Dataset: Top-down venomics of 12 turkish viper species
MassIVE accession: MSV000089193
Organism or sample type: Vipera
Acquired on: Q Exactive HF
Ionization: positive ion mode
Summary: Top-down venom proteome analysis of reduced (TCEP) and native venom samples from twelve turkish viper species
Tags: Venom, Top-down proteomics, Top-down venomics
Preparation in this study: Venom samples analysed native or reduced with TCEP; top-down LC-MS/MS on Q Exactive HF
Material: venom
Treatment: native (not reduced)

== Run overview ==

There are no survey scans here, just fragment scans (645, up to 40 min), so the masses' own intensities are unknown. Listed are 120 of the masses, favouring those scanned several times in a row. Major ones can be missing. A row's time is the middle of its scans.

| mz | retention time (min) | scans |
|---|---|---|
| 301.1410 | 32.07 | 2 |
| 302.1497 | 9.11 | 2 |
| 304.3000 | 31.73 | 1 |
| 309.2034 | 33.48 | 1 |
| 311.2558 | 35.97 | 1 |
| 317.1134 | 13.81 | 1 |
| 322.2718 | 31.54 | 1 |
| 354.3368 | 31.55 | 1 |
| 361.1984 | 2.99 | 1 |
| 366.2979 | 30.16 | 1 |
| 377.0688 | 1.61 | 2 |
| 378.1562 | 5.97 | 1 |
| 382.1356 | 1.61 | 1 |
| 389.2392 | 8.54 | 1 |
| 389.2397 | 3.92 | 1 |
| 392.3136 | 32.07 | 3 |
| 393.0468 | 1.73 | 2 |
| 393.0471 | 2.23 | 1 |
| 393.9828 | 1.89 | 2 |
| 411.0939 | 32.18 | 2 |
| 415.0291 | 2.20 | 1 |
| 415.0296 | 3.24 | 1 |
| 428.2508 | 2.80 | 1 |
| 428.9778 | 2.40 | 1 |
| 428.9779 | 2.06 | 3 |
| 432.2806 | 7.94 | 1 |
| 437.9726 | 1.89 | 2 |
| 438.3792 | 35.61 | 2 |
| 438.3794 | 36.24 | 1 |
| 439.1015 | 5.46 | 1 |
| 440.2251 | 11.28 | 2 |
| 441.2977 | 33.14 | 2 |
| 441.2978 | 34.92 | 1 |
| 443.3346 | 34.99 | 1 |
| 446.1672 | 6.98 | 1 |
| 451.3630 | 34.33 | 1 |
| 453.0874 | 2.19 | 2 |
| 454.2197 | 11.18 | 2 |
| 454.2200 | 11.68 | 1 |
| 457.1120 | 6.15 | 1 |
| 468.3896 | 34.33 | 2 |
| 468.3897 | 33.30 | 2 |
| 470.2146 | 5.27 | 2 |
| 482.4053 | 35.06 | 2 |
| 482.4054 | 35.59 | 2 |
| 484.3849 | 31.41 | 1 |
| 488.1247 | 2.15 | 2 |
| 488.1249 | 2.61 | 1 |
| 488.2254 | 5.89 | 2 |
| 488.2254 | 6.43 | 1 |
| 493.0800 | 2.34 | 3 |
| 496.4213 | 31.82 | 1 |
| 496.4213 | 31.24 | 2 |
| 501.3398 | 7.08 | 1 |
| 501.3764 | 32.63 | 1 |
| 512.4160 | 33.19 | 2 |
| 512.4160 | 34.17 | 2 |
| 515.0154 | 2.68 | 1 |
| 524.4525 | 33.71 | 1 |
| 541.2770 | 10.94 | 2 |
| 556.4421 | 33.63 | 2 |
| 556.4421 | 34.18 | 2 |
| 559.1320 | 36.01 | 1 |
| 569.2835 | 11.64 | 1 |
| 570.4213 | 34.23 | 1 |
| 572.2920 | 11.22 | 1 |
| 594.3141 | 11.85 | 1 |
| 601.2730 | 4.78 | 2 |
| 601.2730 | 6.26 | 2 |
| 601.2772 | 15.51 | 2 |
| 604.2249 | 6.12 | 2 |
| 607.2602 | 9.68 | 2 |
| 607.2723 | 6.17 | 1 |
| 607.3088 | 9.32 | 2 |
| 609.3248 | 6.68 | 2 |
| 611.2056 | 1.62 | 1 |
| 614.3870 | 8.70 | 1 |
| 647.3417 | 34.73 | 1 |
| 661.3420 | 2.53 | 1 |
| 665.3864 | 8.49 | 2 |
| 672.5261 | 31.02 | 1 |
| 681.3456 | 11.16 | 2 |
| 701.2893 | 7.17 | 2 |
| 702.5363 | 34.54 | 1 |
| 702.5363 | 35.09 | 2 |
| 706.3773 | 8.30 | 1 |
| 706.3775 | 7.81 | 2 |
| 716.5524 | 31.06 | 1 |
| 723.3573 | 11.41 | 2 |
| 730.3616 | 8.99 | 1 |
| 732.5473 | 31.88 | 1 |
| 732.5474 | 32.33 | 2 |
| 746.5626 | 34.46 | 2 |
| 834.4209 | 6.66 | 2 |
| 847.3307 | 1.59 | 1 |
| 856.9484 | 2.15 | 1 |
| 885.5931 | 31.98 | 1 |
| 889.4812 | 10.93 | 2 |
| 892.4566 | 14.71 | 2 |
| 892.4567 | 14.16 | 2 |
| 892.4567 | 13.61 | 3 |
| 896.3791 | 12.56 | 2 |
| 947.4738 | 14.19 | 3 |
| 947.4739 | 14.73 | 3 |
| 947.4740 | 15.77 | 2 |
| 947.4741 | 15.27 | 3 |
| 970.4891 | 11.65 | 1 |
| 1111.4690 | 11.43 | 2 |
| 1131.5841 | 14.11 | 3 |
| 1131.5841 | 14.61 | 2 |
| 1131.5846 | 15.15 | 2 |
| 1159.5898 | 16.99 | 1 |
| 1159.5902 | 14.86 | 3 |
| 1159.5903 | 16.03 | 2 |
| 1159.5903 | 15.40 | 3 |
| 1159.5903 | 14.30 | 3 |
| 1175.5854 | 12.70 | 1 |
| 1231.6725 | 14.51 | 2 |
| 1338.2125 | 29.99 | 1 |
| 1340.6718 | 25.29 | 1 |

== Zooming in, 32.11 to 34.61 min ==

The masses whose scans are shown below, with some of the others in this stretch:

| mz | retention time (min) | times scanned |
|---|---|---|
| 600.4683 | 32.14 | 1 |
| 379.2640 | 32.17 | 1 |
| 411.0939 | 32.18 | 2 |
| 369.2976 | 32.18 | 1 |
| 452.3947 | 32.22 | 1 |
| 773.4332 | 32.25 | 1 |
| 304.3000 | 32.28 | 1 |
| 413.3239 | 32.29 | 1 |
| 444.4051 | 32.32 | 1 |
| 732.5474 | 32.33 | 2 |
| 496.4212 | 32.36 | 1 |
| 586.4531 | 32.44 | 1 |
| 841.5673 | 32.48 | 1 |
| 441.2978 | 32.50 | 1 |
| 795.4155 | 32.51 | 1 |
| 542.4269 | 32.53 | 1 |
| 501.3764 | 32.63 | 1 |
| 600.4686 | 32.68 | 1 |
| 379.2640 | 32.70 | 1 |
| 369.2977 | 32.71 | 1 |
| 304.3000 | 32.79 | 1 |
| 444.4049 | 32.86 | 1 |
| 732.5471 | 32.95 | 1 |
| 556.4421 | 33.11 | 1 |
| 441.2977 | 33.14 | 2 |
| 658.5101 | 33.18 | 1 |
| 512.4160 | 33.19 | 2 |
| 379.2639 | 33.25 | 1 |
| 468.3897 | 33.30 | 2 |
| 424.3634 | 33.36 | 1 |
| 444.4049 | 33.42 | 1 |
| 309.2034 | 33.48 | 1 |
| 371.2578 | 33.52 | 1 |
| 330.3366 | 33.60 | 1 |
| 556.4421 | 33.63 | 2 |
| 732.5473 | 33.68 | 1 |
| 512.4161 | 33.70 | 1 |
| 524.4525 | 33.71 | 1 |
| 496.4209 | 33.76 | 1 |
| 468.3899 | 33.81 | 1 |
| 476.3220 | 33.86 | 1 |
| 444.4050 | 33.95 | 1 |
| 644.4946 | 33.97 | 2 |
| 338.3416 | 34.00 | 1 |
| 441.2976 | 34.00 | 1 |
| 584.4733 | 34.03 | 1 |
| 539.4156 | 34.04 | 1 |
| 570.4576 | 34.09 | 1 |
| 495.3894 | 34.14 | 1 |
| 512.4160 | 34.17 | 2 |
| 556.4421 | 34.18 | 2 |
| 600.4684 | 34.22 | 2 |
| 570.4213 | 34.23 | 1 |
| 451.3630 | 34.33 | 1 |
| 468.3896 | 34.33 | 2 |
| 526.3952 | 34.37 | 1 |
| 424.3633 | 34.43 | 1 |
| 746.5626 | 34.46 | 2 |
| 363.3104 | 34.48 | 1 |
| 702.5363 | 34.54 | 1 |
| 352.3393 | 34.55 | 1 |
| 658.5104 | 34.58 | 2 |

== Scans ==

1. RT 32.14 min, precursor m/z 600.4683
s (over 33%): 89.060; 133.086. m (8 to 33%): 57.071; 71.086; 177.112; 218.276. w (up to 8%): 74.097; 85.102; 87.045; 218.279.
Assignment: Ion formula C30H66NO10+; adduct and structure open. Estimated probability 1.00. Likely class: Organooxygen compounds.
Peaks:
- 57.071 = C4H9+
- 71.086 = C5H11+
- 85.102 = C6H13+
- 87.045 = C4H7O2+
- 89.060 = C4H9O2+
- 133.086 = C6H13O3+
- 177.112 = C8H17O4+

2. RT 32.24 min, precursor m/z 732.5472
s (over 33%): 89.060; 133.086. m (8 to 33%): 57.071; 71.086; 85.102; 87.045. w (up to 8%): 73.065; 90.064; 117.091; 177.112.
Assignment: Ion C36H78NO13+, likely [M+NH4]+ of C36H74O13; structure open. Estimated probability 0.98. Likely class: Organooxygen compounds.
Peaks:
- 57.071 = C4H9+
- 71.086 = C5H11+
- 73.065 = C4H9O+
- 85.102 = C6H13+
- 87.045 = C4H7O2+
- 89.060 = C4H9O2+
- 117.091 = C6H13O2+
- 133.086 = C6H13O3+
- 177.112 = C8H17O4+
Possible structures for C36H74O13 [M+NH4]+ (probability):
- CCCCCCCCCCCCOCCOCCOCCOCCOCCOCCOCCOCCOCCOCCOCCOCCO, p=0.55
- other, p=0.45

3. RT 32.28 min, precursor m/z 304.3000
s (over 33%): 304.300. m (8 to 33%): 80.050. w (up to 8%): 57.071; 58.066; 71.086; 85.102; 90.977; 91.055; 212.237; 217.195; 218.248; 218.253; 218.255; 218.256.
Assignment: Ion formula C21H38N+; adduct and structure open. Estimated probability 1.00.
Peaks:
- 57.071 = C4H9+
- 58.066 = C3H8N+
- 71.086 = C5H11+
- 80.050 = C5H6N+
- 85.102 = C6H13+
- 91.055 = C7H7+
- 212.237 = C14H30N+ (loss of C7H8)
- 217.195 = C16H25+ (loss of C5H13N)
- 304.300 = C21H38N+ (precursor)
Possible structures for C21H38N [M]+ (probability):
- Cetylpyridinium, CCCCCCCCCCCCCCCC[n+]1ccccc1, p=0.06
- Benzododecinium, CCCCCCCCCCCC[N+](C)(C)Cc1ccccc1, p=0.05
- other, p=0.89

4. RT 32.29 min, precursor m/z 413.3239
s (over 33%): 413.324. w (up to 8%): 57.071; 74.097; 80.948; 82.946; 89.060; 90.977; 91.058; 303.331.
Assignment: Tentative composition C22H46NaO5+.

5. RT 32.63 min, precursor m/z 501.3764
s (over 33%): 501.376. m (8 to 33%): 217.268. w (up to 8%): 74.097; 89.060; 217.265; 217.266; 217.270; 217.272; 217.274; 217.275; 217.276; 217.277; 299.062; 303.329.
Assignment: Tentative composition C26H54NaO7+. This ion alone may not settle the call.

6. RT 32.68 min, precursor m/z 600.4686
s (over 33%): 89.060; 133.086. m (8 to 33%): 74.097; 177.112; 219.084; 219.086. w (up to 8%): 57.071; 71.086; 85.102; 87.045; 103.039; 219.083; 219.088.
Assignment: Ion formula C30H66NO10+; adduct and structure open. Estimated probability 0.99.
Peaks:
- 57.071 = C4H9+
- 71.086 = C5H11+
- 85.102 = C6H13+
- 87.045 = C4H7O2+
- 89.060 = C4H9O2+
- 103.039 = C4H7O3+
- 133.086 = C6H13O3+
- 177.112 = C8H17O4+

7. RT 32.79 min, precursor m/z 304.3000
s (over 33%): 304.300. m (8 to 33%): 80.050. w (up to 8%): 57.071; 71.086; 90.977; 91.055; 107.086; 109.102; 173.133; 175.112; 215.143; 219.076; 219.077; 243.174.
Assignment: Ion formula C21H38N+; adduct and structure open. Estimated probability 1.00.
Peaks:
- 57.071 = C4H9+
- 71.086 = C5H11+
- 80.050 = C5H6N+
- 91.055 = C7H7+
- 107.086 = C8H11+ (loss of C13H27N)
- 109.102 = C8H13+ (loss of C13H25N)
- 304.300 = C21H38N+ (precursor)

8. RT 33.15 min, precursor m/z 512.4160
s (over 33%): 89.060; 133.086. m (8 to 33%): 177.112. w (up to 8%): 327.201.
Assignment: Ion C26H58NO8+, likely [M+NH4]+ of C26H54O8; structure open. Estimated probability 0.93.
Peaks:
- 89.060 = C4H9O2+
- 133.086 = C6H13O3+
- 177.112 = C8H17O4+
- 327.201 = C14H31O8+ (loss of C12H27N)
Possible structures for C26H54O8 [M+NH4]+ (probability):
- Dodecylheptaglycol, CCCCCCCCCCCCOCCOCCOCCOCCOCCOCCOCCO, p=0.16
- CCCCCCCCCCC(C)OCCOCCOCCOCCOCCOCCOCCO (in silico), p=0.04
- other, p=0.80

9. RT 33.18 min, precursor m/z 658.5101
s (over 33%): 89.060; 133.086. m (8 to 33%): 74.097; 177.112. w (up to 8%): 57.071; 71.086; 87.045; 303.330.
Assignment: Ion formula C33H72NO11+; adduct and structure open. Estimated probability 0.97.
Peaks:
- 57.071 = C4H9+
- 71.086 = C5H11+
- 87.045 = C4H7O2+
- 89.060 = C4H9O2+
- 133.086 = C6H13O3+
- 177.112 = C8H17O4+

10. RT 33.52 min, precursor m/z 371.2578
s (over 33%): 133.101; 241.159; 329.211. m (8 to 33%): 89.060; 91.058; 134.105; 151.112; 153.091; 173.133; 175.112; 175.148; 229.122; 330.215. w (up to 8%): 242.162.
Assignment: Ion formula C24H35O3+; adduct and structure open. Estimated probability 0.95.
Peaks:
- 133.101 = C10H13+
- 151.112 = C10H15O+
- 153.091 = C9H13O2+
- 173.133 = C13H17+ (loss of C11H18O3)
- 175.112 = C12H15O+ (loss of C12H20O2)
- 175.148 = C13H19+ (loss of C11H16O3)
- 229.122 = C15H17O2+ (loss of C9H18O)
- 241.159 = C17H21O+ (loss of C7H14O2)
- 329.211 = C21H29O3+ (loss of C3H6)

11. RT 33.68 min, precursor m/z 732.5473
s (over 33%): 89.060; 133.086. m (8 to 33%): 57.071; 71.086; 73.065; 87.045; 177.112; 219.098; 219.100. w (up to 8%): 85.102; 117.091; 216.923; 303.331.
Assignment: Ion C36H78NO13+, likely [M+NH4]+ of C36H74O13; structure open. Estimated probability 0.91.
Peaks:
- 57.071 = C4H9+
- 71.086 = C5H11+
- 73.065 = C4H9O+
- 85.102 = C6H13+
- 87.045 = C4H7O2+
- 89.060 = C4H9O2+
- 117.091 = C6H13O2+
- 133.086 = C6H13O3+
- 177.112 = C8H17O4+
Possible structures for C36H74O13 [M+NH4]+ (probability):
- CCCCCCCCCCCCOCCOCCOCCOCCOCCOCCOCCOCCOCCOCCOCCOCCO, p=0.43
- CCCCCCCCOCCOCCOCCOCCOCCOCCOCCOCCOCCOCCOCCOCCOCCCC, p=0.04
- CCCCCCCOCCOCCOCCOCCOCCOCCOCCOCCOCCOCCOCCOCCOCCCCC, p=0.04
- CCCCCCOCCOCCOCCOCCOCCOCCOCCOCCOCCOCCOCCOCCOCCCCCC, p=0.03
- other, p=0.46

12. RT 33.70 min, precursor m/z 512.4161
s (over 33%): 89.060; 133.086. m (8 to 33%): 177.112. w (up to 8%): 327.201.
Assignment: Ion C26H58NO8+, likely [M+NH4]+ of C26H54O8; structure open. Estimated probability 0.93. Likely class: Organooxygen compounds.
Peaks:
- 89.060 = C4H9O2+
- 133.086 = C6H13O3+
- 177.112 = C8H17O4+
- 327.201 = C14H31O8+ (loss of C12H27N)
Possible structures for C26H54O8 [M+NH4]+ (probability):
- Dodecylheptaglycol, CCCCCCCCCCCCOCCOCCOCCOCCOCCOCCOCCO, p=0.25
- CCCCCCCCCCC(C)OCCOCCOCCOCCOCCOCCOCCO (in silico), p=0.04
- other, p=0.71

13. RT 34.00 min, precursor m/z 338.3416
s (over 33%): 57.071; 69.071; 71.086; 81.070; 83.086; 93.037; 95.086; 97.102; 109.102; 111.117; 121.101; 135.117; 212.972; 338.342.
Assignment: A weak lead: FA 22:1 amide, C22H43NO, [M+H]+. Estimated probability 0.56.
Peaks:
- 57.071 = C4H9+
- 69.071 = C5H9+
- 71.086 = C5H11+
- 81.070 = C6H9+
- 83.086 = C6H11+
- 95.086 = C7H11+
- 97.102 = C7H13+
- 109.102 = C8H13+
- 111.117 = C8H15+
- 121.101 = C9H13+
- 135.117 = C10H15+
- 338.342 = C22H44NO+ (precursor)

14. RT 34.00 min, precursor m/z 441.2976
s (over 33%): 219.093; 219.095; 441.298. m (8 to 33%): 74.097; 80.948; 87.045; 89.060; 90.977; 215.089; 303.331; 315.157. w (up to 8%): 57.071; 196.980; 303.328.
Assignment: Tentative composition C26H42NaO4+. The call may need more than this one scan.

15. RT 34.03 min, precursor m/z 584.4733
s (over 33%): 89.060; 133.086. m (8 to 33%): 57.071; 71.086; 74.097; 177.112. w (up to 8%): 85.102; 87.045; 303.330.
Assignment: [M+NH4]+ of C30H62O9; a weak lead is CCCCCCCCCCCCCCOCCOCCOCCOCCOCCOCCOCCOCCO or something close to it. Estimated probability 0.53.
Peaks:
- 57.071 = C4H9+
- 71.086 = C5H11+
- 85.102 = C6H13+
- 87.045 = C4H7O2+
- 89.060 = C4H9O2+
- 133.086 = C6H13O3+
- 177.112 = C8H17O4+
Possible structures for C30H62O9 [M+NH4]+ (probability):
- CCCCCCCCCCCCCCOCCOCCOCCOCCOCCOCCOCCOCCO, p=0.36
- other, p=0.64

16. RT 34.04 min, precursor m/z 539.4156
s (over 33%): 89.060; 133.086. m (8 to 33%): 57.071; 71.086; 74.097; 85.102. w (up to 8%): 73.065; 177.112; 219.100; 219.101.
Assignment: Likely Octaethylene glycol monododecyl ether, CCCCCCCCCCCCOCCOCCOCCOCCOCCOCCOCCOCCO or a close isomer (C28H58O9, [M+H]+). Estimated probability 0.71.
Peaks:
- 57.071 = C4H9+
- 71.086 = C5H11+
- 73.065 = C4H9O+
- 85.102 = C6H13+
- 89.060 = C4H9O2+
- 133.086 = C6H13O3+
- 177.112 = C8H17O4+
- 219.101 = C13H15O3+

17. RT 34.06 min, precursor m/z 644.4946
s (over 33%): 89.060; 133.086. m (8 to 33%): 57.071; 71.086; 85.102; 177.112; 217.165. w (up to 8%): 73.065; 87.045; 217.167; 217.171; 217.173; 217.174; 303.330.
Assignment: [M+NH4]+ of C32H66O11; a weak lead is CCCCCCCCCCCCOCCOCCOCCOCCOCCOCCOCCOCCOCCOCCO or something close to it. Estimated probability 0.52.
Peaks:
- 57.071 = C4H9+
- 71.086 = C5H11+
- 73.065 = C4H9O+
- 85.102 = C6H13+
- 87.045 = C4H7O2+
- 89.060 = C4H9O2+
- 133.086 = C6H13O3+
- 177.112 = C8H17O4+
Possible structures for C32H66O11 [M+NH4]+ (probability):
- CCCCCCCCCCCCOCCOCCOCCOCCOCCOCCOCCOCCOCCOCCO, p=0.32
- other, p=0.68

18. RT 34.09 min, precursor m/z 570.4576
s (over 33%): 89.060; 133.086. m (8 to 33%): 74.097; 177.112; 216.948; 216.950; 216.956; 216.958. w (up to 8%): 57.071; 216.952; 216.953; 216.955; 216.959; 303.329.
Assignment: Tentative composition C29H64NO9+. Estimated probability 0.83.
Peaks:
- 57.071 = C4H9+
- 89.060 = C4H9O2+
- 133.086 = C6H13O3+
- 177.112 = C8H17O4+

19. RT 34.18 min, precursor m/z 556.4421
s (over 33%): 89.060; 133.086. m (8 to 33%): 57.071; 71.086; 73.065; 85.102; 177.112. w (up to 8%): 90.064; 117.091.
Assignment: Likely Octaethylene glycol monododecyl ether, CCCCCCCCCCCCOCCOCCOCCOCCOCCOCCOCCOCCO or a close isomer (C28H58O9, [M+NH4]+). Estimated probability 0.74. Likely class: Organooxygen compounds.
Peaks:
- 57.071 = C4H9+
- 71.086 = C5H11+
- 73.065 = C4H9O+
- 85.102 = C6H13+
- 89.060 = C4H9O2+
- 117.091 = C6H13O2+
- 133.086 = C6H13O3+
- 177.112 = C8H17O4+

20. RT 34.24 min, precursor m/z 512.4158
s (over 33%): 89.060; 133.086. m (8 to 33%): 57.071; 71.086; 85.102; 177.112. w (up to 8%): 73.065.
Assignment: [M+NH4]+ of C26H54O8; a weak lead is Dodecylheptaglycol, CCCCCCCCCCCCOCCOCCOCCOCCOCCOCCOCCO or something close to it. Estimated probability 0.54. Likely class: Organooxygen compounds.
Peaks:
- 57.071 = C4H9+
- 71.086 = C5H11+
- 73.065 = C4H9O+
- 85.102 = C6H13+
- 89.060 = C4H9O2+
- 133.086 = C6H13O3+
- 177.112 = C8H17O4+

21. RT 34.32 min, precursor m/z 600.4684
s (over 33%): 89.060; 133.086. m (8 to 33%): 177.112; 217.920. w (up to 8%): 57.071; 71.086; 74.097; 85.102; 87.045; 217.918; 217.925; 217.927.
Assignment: Likely Polidocanol, CCCCCCCCCCCCOCCOCCOCCOCCOCCOCCOCCOCCOCCO or a close isomer (C30H62O10, [M+NH4]+). Estimated probability 0.82. Likely class: Organooxygen compounds.
Peaks:
- 57.071 = C4H9+
- 71.086 = C5H11+
- 85.102 = C6H13+
- 87.045 = C4H7O2+
- 89.060 = C4H9O2+
- 133.086 = C6H13O3+
- 177.112 = C8H17O4+

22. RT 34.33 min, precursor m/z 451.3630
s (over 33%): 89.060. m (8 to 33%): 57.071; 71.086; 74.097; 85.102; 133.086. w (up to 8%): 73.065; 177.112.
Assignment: [M+H]+ of C24H50O7; a weak lead is Hexaethylene glycol monododecyl ether, CCCCCCCCCCCCOCCOCCOCCOCCOCCOCCO or something close to it. Estimated probability 0.55.
Peaks:
- 57.071 = C4H9+
- 71.086 = C5H11+
- 73.065 = C4H9O+
- 85.102 = C6H13+

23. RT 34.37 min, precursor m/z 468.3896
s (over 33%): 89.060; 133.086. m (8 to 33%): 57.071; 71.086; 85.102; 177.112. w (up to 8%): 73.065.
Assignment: Elutes with scan 22, and the two masses fit one molecule, C24H50O7, as [M+H]+ there and [M+NH4]+ here. [M+NH4]+ of C24H50O7; a weak lead is Hexaethylene glycol monododecyl ether, CCCCCCCCCCCCOCCOCCOCCOCCOCCOCCO or something close to it. Estimated probability 0.56. Likely class: Organooxygen compounds.
Peaks:
- 57.071 = C4H9+
- 71.086 = C5H11+
- 73.065 = C4H9O+
- 85.102 = C6H13+

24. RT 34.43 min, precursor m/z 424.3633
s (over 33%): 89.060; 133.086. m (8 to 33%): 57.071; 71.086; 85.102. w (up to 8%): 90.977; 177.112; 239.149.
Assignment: [M+NH4]+ of C22H46O6; a weak lead is Laureth-5, CCCCCCCCCCCCOCCOCCOCCOCCOCCO or something close to it. Estimated probability 0.69. Likely class: Organooxygen compounds.
Peaks:
- 57.071 = C4H9+
- 71.086 = C5H11+
- 85.102 = C6H13+
- 239.149 = C10H23O6+ (loss of C12H27N)

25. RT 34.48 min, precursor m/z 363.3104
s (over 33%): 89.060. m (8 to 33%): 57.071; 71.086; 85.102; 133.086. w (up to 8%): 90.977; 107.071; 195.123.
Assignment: Likely 3,6,9,12-Tetraoxatetracosan-1-ol, CCCCCCCCCCCCOCCOCCOCCOCCO or a close isomer (C20H42O5, [M+H]+). Estimated probability 0.89.
Peaks:
- 57.071 = C4H9+
- 71.086 = C5H11+
- 85.102 = C6H13+
- 107.071 = C4H11O3+
- 195.123 = C8H19O5+ (loss of C12H24)

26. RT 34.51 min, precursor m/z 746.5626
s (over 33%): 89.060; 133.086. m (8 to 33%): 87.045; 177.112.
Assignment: Ion C37H80NO13+, likely [M+NH4]+ of C37H76O13; structure open. Estimated probability 0.89. Likely class: Organooxygen compounds.
Peaks:
- 87.045 = C4H7O2+
- 89.060 = C4H9O2+
- 133.086 = C6H13O3+
- 177.112 = C8H17O4+
Possible structures for C37H76O13 [M+NH4]+ (probability):
- CCCCCCCCCCCCCOCCOCCOCCOCCOCCOCCOCCOCCOCCOCCOCCOCCO, p=0.46
- CC(C)CCCCCCCCCCOCCOCCOCCOCCOCCOCCOCCOCCOCCOCCOCCOCCO, p=0.04
- other, p=0.50

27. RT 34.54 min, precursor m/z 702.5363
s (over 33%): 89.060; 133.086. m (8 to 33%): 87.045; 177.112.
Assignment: Tentative composition C35H76NO12+. Estimated probability 0.58.
Peaks:
- 87.045 = C4H7O2+
- 89.060 = C4H9O2+
- 133.086 = C6H13O3+
- 177.112 = C8H17O4+
Possible structures for C35H72O12 [M+NH4]+ (probability):
- CCCCCCCCCCCCCOCCOCCOCCOCCOCCOCCOCCOCCOCCOCCOCCO, p=0.41
- other, p=0.59

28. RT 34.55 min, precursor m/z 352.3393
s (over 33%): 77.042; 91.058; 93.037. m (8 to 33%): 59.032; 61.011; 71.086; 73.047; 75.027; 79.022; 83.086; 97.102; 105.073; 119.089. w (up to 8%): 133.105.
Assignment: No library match. No confident formula. Small ions: 97.102 C7H13+, 83.086 C6H11+.

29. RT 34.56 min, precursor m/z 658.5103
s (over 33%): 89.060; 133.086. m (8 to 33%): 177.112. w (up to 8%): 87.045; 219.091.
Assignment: Ion C33H72NO11+, likely [M+NH4]+ of C33H68O11; structure open. Estimated probability 0.78. Likely class: Organooxygen compounds.
Peaks:
- 87.045 = C4H7O2+
- 89.060 = C4H9O2+
- 133.086 = C6H13O3+
- 177.112 = C8H17O4+
Possible structures for C33H68O11 [M+NH4]+ (probability):
- C13-Alcohol-10-ethoxylate, CCCCCCCCCCCCCOCCOCCOCCOCCOCCOCCOCCOCCOCCOCCO, p=0.23
- CCCCCCCCCCCC(C)OCCOCCOCCOCCOCCOCCOCCOCCOCCOCCO, p=0.20
- CC(C)CCCCCCCCCCOCCOCCOCCOCCOCCOCCOCCOCCOCCOCCO, p=0.05
- other, p=0.52

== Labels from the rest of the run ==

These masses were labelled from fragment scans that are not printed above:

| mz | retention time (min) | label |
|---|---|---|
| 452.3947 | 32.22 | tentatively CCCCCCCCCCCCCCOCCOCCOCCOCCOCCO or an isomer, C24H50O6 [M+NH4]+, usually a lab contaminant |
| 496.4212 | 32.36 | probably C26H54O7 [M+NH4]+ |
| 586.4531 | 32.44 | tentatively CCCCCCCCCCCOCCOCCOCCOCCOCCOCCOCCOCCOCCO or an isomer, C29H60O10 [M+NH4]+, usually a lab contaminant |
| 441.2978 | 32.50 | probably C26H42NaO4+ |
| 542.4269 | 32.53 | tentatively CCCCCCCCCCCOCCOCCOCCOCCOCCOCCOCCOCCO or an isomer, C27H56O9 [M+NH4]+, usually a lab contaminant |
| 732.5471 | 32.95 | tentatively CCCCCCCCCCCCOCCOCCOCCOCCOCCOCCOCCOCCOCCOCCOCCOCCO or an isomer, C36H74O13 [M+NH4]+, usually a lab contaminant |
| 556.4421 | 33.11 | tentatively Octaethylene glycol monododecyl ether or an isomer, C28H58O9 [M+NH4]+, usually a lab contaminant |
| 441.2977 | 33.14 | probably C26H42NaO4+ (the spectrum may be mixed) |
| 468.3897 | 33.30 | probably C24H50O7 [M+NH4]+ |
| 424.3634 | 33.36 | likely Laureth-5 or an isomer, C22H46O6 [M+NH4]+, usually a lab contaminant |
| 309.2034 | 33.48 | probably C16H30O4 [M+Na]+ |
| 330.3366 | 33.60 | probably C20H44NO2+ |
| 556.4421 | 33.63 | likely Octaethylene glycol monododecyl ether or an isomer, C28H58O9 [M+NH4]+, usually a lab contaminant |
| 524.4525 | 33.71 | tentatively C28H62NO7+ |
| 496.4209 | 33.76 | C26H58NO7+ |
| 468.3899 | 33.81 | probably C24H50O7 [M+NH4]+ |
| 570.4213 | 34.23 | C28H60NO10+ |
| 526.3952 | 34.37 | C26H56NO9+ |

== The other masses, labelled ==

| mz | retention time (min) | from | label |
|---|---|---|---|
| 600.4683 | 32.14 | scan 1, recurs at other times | C30H66NO10+ (perhaps background, or a peak's tail) |
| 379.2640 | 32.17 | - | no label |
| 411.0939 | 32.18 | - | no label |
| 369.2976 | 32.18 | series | likely an ethoxylated polymer, in a series 44.026 Da apart in neutral mass |
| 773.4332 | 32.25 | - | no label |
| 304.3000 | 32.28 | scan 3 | C21H38N+ |
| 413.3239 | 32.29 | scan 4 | tentatively C22H46NaO5+, in a PEG-type series, so probably a contaminant |
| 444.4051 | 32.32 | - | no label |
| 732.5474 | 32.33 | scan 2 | probably C36H74O13 [M+NH4]+ |
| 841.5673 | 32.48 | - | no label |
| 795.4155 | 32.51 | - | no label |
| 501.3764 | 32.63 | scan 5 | tentatively C26H54NaO7+, in a PEG-type series, so probably a contaminant |
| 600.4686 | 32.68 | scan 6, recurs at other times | C30H66NO10+ (perhaps background, or a peak's tail) |
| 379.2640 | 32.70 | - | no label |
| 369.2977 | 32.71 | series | likely an ethoxylated polymer, in a series 44.026 Da apart in neutral mass |
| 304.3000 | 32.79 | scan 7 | C21H38N+ |
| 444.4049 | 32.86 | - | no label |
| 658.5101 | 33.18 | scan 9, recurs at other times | C33H72NO11+ (perhaps background, or a peak's tail) |
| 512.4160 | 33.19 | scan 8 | probably C26H54O8 [M+NH4]+ |
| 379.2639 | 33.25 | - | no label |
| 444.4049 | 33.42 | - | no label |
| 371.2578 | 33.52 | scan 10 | C24H35O3+ |
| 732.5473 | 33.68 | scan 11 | probably C36H74O13 [M+NH4]+ |
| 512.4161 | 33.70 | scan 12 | probably C26H54O8 [M+NH4]+ |
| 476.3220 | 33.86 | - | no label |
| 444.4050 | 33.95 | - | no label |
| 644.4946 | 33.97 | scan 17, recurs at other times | tentatively CCCCCCCCCCCCOCCOCCOCCOCCOCCOCCOCCOCCOCCOCCO or an isomer, C32H66O11 [M+NH4]+, usually a lab contaminant (perhaps background, or a peak's tail) |
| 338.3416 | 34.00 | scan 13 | tentatively FA 22:1 amide, C22H43NO [M+H]+, usually a lab contaminant |
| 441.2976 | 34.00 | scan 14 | tentatively C26H42NaO4+ |
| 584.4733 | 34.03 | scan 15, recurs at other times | tentatively CCCCCCCCCCCCCCOCCOCCOCCOCCOCCOCCOCCOCCO or an isomer, C30H62O9 [M+NH4]+, usually a lab contaminant (perhaps background, or a peak's tail) |
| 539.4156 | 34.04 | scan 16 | likely Octaethylene glycol monododecyl ether or an isomer, C28H58O9 [M+H]+, usually a lab contaminant |
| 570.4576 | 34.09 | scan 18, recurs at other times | tentatively C29H64NO9+ (perhaps background, or a peak's tail) |
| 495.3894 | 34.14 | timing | probably [M+H]+ of the molecule that gives 512.4160 (tentatively Dodecylheptaglycol or an isomer), usually a lab contaminant |
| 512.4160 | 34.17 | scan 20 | tentatively Dodecylheptaglycol or an isomer, C26H54O8 [M+NH4]+, usually a lab contaminant |
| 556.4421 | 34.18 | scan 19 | likely Octaethylene glycol monododecyl ether or an isomer, C28H58O9 [M+NH4]+, usually a lab contaminant |
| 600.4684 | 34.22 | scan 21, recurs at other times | likely Polidocanol or an isomer, C30H62O10 [M+NH4]+, usually a lab contaminant (perhaps background, or a peak's tail) |
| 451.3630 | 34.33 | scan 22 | tentatively Hexaethylene glycol monododecyl ether or an isomer, C24H50O7 [M+H]+, usually a lab contaminant |
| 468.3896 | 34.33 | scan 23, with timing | probably [M+NH4]+ of the molecule that gives 451.3630 (tentatively Hexaethylene glycol monododecyl ether or an isomer), usually a lab contaminant |
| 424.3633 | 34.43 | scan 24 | tentatively Laureth-5 or an isomer, C22H46O6 [M+NH4]+, usually a lab contaminant |
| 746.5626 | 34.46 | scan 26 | probably C37H76O13 [M+NH4]+ |
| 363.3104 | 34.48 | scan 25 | likely 3,6,9,12-Tetraoxatetracosan-1-ol or an isomer, C20H42O5 [M+H]+, usually a lab contaminant |
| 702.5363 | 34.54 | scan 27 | tentatively C35H76NO12+ |
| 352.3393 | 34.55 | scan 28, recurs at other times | no label (perhaps background, or a peak's tail) |
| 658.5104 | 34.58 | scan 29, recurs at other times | probably C33H68O11 [M+NH4]+ (perhaps background, or a peak's tail) |

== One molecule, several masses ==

- At 34.17 min, 2 masses probably come from one molecule, tentatively Dodecylheptaglycol or an isomer (C26H54O8), usually a lab contaminant: 512.4160 [M+NH4]+ and 495.3894 [M+H]+.
- At 34.33 min, 2 masses probably come from one molecule, tentatively Hexaethylene glycol monododecyl ether or an isomer (C24H50O7), usually a lab contaminant: 451.3630 [M+H]+ and 468.3896 [M+NH4]+.